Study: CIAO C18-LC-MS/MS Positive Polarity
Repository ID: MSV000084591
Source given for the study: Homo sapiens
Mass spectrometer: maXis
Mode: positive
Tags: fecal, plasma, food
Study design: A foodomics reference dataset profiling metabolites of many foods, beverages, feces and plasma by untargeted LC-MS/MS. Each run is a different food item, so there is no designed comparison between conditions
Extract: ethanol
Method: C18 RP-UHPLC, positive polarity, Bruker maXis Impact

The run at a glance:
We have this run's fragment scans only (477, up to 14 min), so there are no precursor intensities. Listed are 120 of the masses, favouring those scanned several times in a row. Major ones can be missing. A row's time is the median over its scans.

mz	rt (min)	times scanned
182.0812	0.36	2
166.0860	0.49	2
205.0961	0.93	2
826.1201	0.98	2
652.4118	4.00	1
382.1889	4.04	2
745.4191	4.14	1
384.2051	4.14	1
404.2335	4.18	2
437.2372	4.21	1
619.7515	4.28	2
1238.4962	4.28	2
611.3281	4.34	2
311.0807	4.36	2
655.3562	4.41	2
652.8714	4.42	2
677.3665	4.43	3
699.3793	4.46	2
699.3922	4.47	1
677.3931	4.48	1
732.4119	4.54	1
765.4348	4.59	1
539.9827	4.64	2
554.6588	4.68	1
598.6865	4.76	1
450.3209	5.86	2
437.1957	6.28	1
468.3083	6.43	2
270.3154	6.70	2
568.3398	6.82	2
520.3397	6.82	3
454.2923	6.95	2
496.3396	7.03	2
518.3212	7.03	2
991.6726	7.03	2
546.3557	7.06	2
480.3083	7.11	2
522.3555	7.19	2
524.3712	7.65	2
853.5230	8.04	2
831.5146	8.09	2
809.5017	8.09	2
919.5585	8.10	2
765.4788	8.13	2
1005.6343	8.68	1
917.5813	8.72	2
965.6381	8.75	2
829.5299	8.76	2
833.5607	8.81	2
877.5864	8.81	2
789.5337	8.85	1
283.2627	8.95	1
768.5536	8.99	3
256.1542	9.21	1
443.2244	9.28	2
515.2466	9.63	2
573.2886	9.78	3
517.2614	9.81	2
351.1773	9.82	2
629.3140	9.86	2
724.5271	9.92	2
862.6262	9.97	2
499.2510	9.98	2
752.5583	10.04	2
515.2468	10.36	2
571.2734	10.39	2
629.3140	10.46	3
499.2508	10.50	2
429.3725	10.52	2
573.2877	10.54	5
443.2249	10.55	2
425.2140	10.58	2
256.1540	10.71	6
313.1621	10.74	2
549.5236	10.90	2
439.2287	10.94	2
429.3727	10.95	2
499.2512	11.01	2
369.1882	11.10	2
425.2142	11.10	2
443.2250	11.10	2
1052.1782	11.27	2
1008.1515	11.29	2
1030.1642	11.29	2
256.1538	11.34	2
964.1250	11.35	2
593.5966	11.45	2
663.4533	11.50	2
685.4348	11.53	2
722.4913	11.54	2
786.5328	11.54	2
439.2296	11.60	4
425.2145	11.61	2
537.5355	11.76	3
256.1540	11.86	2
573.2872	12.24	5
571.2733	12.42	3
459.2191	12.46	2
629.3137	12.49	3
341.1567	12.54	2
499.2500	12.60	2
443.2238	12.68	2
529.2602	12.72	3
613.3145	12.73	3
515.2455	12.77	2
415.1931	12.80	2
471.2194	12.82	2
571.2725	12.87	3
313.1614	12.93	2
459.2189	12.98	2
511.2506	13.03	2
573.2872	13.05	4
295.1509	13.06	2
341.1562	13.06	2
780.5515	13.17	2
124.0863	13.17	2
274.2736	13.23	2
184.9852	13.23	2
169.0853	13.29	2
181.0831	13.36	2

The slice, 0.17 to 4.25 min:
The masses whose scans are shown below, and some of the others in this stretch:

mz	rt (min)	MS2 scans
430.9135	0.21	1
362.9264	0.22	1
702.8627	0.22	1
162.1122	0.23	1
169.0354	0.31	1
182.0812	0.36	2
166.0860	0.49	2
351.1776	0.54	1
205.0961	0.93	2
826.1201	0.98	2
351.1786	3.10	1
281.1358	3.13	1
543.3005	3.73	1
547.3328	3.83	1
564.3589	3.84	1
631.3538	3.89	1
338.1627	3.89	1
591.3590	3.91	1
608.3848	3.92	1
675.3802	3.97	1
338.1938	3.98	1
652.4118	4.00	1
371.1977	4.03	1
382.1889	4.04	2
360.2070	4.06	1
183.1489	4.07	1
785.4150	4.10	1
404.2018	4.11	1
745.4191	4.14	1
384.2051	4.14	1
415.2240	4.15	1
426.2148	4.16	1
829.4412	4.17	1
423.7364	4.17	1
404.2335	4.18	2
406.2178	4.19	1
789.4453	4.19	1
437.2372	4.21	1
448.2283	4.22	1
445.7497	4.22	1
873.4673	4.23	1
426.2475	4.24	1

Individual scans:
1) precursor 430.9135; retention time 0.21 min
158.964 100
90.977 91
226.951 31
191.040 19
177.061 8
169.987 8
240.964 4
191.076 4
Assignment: Likely salt cluster ion.

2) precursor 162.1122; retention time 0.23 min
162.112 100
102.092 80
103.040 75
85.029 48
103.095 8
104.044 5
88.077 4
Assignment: Composition C7H16NO3+; not identified further.
Peak assignments: 162.112 = precursor; 103.040 = C4H7O3+ loss of C3H9N; 102.092 = C5H12NO+ loss of C2H4O2; 85.029 = C4H5O2+

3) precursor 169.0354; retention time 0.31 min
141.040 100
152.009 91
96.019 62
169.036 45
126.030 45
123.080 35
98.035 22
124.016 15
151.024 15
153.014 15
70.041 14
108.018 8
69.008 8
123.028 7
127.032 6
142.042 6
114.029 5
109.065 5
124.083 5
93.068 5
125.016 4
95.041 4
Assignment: [M+H]+ of C5H4N4O3, probably Uric acid, O=c1[nH]c(=O)c2[nH]c(O)nc2[nH]1.
Peak assignments: 169.036 = precursor; 151.024 = C5H3N4O2+ loss of H2O; 141.040 = C4H5N4O2+ loss of CO; 126.030 = C4H4N3O2+ loss of HNCO; 114.029 = C3H4N3O2+ loss of C2HNO; 98.035 = C3H4N3O+ loss of C2HNO2; 96.019 = C3H2N3O+ loss of C2H3NO2; 69.008 = C2HN2O+
Structure candidates for C5H4N4O3 [M+H]+, most likely first: Uric acid, O=c1[nH]c(=O)c2[nH]c(O)nc2[nH]1 0.85; 2,4-dihydro-1H-pyrazolo[4,3-d]pyrimidine-3,5,7-trione, O=c1[nH]c(=O)c2[nH][nH]c(=O)c2[nH]1 0.04; none of these 0.11

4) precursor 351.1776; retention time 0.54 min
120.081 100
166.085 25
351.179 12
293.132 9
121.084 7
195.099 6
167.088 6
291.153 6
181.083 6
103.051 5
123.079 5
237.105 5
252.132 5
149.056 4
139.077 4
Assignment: Low-mass fragments fit 120.081 C8H10N+. No formula scored well. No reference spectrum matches.

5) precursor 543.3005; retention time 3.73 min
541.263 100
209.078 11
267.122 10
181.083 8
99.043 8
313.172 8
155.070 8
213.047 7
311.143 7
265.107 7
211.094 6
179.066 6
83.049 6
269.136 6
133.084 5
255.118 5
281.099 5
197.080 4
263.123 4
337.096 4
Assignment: Best ion formula, uncertain: C24H47O13+. Another ion of the same compound would help confirm this. Much of the strong signal is not assigned to this ion.

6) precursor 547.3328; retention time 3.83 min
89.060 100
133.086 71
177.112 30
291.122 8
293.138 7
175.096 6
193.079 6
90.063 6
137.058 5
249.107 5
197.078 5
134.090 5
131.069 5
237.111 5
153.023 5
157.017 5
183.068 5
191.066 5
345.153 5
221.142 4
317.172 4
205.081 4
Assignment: [M+H]+ of C24H50O13, probably dodecaethylene glycol, OCCOCCOCCOCCOCCOCCOCCOCCOCCOCCOCCOCCO.
Peak assignments: 293.138 = C16H21O5+; 291.122 = C16H19O5+; 177.112 = C8H17O4+ from *CCOCCOCCOCCO; 175.096 = C8H15O4+; 133.086 = C6H13O3+ from *CCOCCOCCO; 89.060 = C4H9O2+ from *CCOCCO
Structure candidates for C24H50O13 [M+H]+, most likely first: dodecaethylene glycol, OCCOCCOCCOCCOCCOCCOCCOCCOCCOCCOCCOCCO 0.79; none of these 0.21

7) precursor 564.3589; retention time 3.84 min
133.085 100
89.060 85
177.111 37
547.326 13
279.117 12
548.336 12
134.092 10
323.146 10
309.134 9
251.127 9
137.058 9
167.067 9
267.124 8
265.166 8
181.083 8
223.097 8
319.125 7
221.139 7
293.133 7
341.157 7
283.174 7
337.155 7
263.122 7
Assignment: Elutes with scan 6, and together they fit one molecule, C24H50O13, as [M+H]+ there and [M+NH4]+ here. [M+NH4]+ of C24H50O13, probably dodecaethylene glycol, OCCOCCOCCOCCOCCOCCOCCOCCOCCOCCOCCOCCO. Class: Organooxygen compounds.
Peak assignments: 309.134 = C16H21O6+; 283.174 = C12H27O7+ from *OCCOCCOCCOCCOCCOCCO; 251.127 = C14H19O4+; 223.097 = C12H15O4+; 133.085 = C6H13O3+ from *CCOCCOCCO; 89.060 = C4H9O2+ from *CCOCCO
Structure candidates for C24H50O13 [M+NH4]+, most likely first: dodecaethylene glycol, OCCOCCOCCOCCOCCOCCOCCOCCOCCOCCOCCOCCO 0.77; none of these 0.23

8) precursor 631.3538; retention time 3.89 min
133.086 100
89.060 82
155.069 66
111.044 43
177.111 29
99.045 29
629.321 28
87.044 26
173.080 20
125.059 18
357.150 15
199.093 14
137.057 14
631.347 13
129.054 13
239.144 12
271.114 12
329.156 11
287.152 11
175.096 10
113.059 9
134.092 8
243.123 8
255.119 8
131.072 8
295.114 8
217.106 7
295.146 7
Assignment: Best ion formula, uncertain: C28H55O15+. This scan alone may not settle the call.
Peak assignments: 631.347 = precursor; 243.123 = C12H19O5+; 177.111 = C8H17O4+; 175.096 = C8H15O4+; 173.080 = C8H13O4+; 133.086 = C6H13O3+; 129.054 = C6H9O3+; 125.059 = C7H9O2+; 113.059 = C6H9O2+; 111.044 = C6H7O2+; 99.045 = C5H7O2+; 89.060 = C4H9O2+; 87.044 = C4H7O2+

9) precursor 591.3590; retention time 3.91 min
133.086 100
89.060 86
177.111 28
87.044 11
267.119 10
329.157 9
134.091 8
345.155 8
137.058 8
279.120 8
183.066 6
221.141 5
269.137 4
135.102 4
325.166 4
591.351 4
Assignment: [M+H]+ of C26H54O14: HO-PEG13-OH, OCCOCCOCCOCCOCCOCCOCCOCCOCCOCCOCCOCCOCCO.
Peak assignments: 591.351 = precursor; 269.137 = C14H21O5+; 177.111 = C8H17O4+ from *CCOCCOCCOCCO; 135.102 = C6H15O3+ from *CCOCCOCCO; 133.086 = C6H13O3+ from *CCOCCOCCO; 89.060 = C4H9O2+ from *CCOCCO; 87.044 = C4H7O2+
Structure candidates for C26H54O14 [M+H]+, most likely first: HO-PEG13-OH, OCCOCCOCCOCCOCCOCCOCCOCCOCCOCCOCCOCCOCCO 0.92; none of these 0.08

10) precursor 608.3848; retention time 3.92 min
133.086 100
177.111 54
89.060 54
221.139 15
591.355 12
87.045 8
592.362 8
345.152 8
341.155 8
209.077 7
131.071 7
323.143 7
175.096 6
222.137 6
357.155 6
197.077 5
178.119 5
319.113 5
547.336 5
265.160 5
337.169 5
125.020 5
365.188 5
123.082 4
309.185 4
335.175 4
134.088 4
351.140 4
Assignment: Comes out with scan 9, and the two masses fit one molecule, C26H54O14, as [M+H]+ there and [M+NH4]+ here. [M+NH4]+ of C26H54O14, probably HO-PEG13-OH, OCCOCCOCCOCCOCCOCCOCCOCCOCCOCCOCCOCCOCCO.
Peak assignments: 309.185 = C21H25O2+; 221.139 = C10H21O5+ from *CCOCCOCCOCCOCCO; 177.111 = C8H17O4+ from *CCOCCOCCOCCO; 175.096 = C8H15O4+; 133.086 = C6H13O3+ from *CCOCCOCCO; 131.071 = C6H11O3+; 89.060 = C4H9O2+ from *CCOCCO
Structure candidates for C26H54O14 [M+NH4]+, most likely first: HO-PEG13-OH, OCCOCCOCCOCCOCCOCCOCCOCCOCCOCCOCCOCCOCCO 0.82; none of these 0.18

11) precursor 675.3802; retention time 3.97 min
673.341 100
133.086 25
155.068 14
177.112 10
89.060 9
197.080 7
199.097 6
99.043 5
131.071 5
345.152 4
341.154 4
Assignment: Best ion formula, uncertain: C30H59O16+. This scan alone may not settle the call. Much of the strong signal is not assigned to this ion.

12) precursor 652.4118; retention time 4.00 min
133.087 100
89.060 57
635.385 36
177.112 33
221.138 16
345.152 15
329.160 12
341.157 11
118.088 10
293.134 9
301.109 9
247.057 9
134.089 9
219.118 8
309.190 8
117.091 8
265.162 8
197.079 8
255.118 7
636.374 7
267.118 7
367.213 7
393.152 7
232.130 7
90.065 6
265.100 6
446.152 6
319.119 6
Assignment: [M+NH4]+ of C28H58O15, probably HO-PEG14-OH, OCCOCCOCCOCCOCCOCCOCCOCCOCCOCCOCCOCCOCCOCCO.
Peak assignments: 635.385 = C28H59O15+ loss of NH3; 329.160 = C16H25O7+; 309.190 = C14H29O7+ from *CCOCCOCCOCCOCCOCCOCCO; 265.100 = C21H13+; 221.138 = C10H21O5+ from *CCOCCOCCOCCOCCO; 177.112 = C8H17O4+ from *CCOCCOCCOCCO; 133.087 = C6H13O3+ from *CCOCCOCCO; 117.091 = C6H13O2+; 89.060 = C4H9O2+ from *CCOCCO
Structure candidates for C28H58O15 [M+NH4]+, most likely first: HO-PEG14-OH, OCCOCCOCCOCCOCCOCCOCCOCCOCCOCCOCCOCCOCCOCCO 0.81; none of these 0.19

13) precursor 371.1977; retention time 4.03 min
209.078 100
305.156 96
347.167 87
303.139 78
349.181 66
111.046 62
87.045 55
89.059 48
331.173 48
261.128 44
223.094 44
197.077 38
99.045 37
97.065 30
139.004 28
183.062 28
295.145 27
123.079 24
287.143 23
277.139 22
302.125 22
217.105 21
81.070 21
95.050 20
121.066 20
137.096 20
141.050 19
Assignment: Low-mass fragments fit 97.065 C6H9O+, 89.059 C4H9O2+, 81.070 C6H9+. No formula scored well. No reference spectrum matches.

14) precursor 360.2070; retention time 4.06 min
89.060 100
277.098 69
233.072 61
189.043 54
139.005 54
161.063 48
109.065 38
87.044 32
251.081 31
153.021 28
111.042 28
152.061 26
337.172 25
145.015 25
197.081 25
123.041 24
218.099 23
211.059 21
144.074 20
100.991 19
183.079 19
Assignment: Low-mass fragments fit 109.065 C7H9O+, 89.060 C4H9O2+, 87.044 C4H7O2+. No formula scored well. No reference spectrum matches.

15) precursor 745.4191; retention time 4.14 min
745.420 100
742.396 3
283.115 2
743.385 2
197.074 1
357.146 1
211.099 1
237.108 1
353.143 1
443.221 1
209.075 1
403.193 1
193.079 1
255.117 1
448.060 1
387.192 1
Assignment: Best ion formula, uncertain: C32H66NaO17+. Another ion of the same compound would help confirm this.

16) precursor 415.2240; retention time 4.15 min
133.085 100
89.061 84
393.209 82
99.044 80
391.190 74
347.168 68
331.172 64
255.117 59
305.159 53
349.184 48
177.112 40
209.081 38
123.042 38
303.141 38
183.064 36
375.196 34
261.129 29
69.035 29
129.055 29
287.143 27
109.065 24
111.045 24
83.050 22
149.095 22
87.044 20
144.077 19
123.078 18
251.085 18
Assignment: Low-mass fragments fit 129.055 C6H9O3+, 109.065 C7H9O+, 99.044 C5H7O2+, 87.044 C4H7O2+, 83.050 C5H7O+. No formula scored well. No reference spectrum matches.

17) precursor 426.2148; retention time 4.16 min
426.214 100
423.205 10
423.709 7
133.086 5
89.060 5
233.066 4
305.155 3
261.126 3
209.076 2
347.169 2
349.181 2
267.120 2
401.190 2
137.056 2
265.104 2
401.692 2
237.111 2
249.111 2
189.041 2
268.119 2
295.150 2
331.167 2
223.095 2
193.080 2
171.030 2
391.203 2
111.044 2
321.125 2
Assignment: Low-mass fragments fit 133.086 C6H13O3+, 111.044 C6H7O2+, 89.060 C4H9O2+. No formula scored well. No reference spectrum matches.

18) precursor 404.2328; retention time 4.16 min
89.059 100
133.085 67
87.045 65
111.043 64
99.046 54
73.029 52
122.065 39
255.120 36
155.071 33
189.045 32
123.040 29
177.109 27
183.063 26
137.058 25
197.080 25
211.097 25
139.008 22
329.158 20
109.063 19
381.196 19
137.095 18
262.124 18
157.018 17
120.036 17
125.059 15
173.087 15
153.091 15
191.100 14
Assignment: Low-mass fragments fit 133.085 C6H13O3+, 125.059 C7H9O2+, 89.059 C4H9O2+. No formula scored well. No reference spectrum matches.

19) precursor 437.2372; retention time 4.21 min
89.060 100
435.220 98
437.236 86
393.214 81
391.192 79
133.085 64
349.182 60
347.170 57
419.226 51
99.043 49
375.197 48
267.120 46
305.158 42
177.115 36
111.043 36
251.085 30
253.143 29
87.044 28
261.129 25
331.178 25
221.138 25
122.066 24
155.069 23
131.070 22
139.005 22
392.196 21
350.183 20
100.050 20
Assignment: Mass differences fit H2O to 419.226. Low-mass fragments fit 131.070 C6H11O3+, 100.050 C3H6N3O+, 89.060 C4H9O2+, 87.044 C4H7O2+. Candidate ion formulas, none certain: C19H34N4NaO6+ 0.09. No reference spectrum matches.

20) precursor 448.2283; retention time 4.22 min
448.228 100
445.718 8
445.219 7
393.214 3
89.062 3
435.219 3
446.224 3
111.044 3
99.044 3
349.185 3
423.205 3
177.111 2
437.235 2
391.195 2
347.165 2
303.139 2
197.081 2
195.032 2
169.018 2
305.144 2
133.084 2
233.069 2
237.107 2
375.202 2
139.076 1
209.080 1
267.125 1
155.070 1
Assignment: Low-mass fragments fit 99.044 C5H7O2+. No formula scored well. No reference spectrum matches.

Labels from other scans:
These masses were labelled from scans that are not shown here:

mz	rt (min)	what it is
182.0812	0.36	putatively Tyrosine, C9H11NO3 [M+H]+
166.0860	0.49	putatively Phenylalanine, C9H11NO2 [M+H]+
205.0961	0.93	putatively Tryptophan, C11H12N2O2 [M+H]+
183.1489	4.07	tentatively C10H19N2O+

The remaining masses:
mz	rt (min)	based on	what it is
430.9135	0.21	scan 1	probably a salt cluster ion
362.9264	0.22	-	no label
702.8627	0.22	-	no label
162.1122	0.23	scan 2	C7H16NO3+
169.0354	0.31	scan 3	likely Uric acid, C5H4N4O3 [M+H]+
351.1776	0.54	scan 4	no label
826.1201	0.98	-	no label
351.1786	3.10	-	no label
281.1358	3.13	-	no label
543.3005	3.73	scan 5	tentatively C24H47O13+ (the spectrum may be mixed)
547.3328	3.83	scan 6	likely dodecaethylene glycol, C24H50O13 [M+H]+, usually a lab contaminant
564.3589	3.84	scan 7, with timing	probably [M+NH4]+ of the molecule that gives 547.3328 (likely dodecaethylene glycol), usually a lab contaminant
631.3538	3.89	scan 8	tentatively C28H55O15+
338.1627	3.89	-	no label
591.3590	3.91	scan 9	HO-PEG13-OH, C26H54O14 [M+H]+, usually a lab contaminant
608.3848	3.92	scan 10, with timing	probably [M+NH4]+ of the molecule that gives 591.3590 (HO-PEG13-OH), usually a lab contaminant
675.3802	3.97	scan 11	tentatively C30H59O16+ (the spectrum may be mixed)
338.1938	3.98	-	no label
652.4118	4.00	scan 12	likely HO-PEG14-OH, C28H58O15 [M+NH4]+, usually a lab contaminant
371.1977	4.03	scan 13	no label
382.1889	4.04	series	probably an ethoxylated polymer, in a series with steps of C2H4O
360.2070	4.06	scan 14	no label
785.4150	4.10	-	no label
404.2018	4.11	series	probably an ethoxylated polymer, in a series with steps of C2H4O
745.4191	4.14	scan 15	tentatively C32H66NaO17+
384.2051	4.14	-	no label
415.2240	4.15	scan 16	no label
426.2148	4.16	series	probably an ethoxylated polymer, in a series with steps of C2H4O
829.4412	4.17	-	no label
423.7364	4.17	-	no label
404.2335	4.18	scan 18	no label
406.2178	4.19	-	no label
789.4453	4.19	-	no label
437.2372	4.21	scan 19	no label
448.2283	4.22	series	probably an ethoxylated polymer, in a series with steps of C2H4O
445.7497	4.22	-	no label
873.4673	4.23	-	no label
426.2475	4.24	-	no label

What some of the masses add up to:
- At 3.83 min, 2 masses probably come from one molecule, likely dodecaethylene glycol (C24H50O13), usually a lab contaminant: 547.3328 [M+H]+ and 564.3589 [M+NH4]+.
- At 3.91 min, 2 masses probably come from one molecule, HO-PEG13-OH (C26H54O14), usually a lab contaminant: 591.3590 [M+H]+ and 608.3848 [M+NH4]+.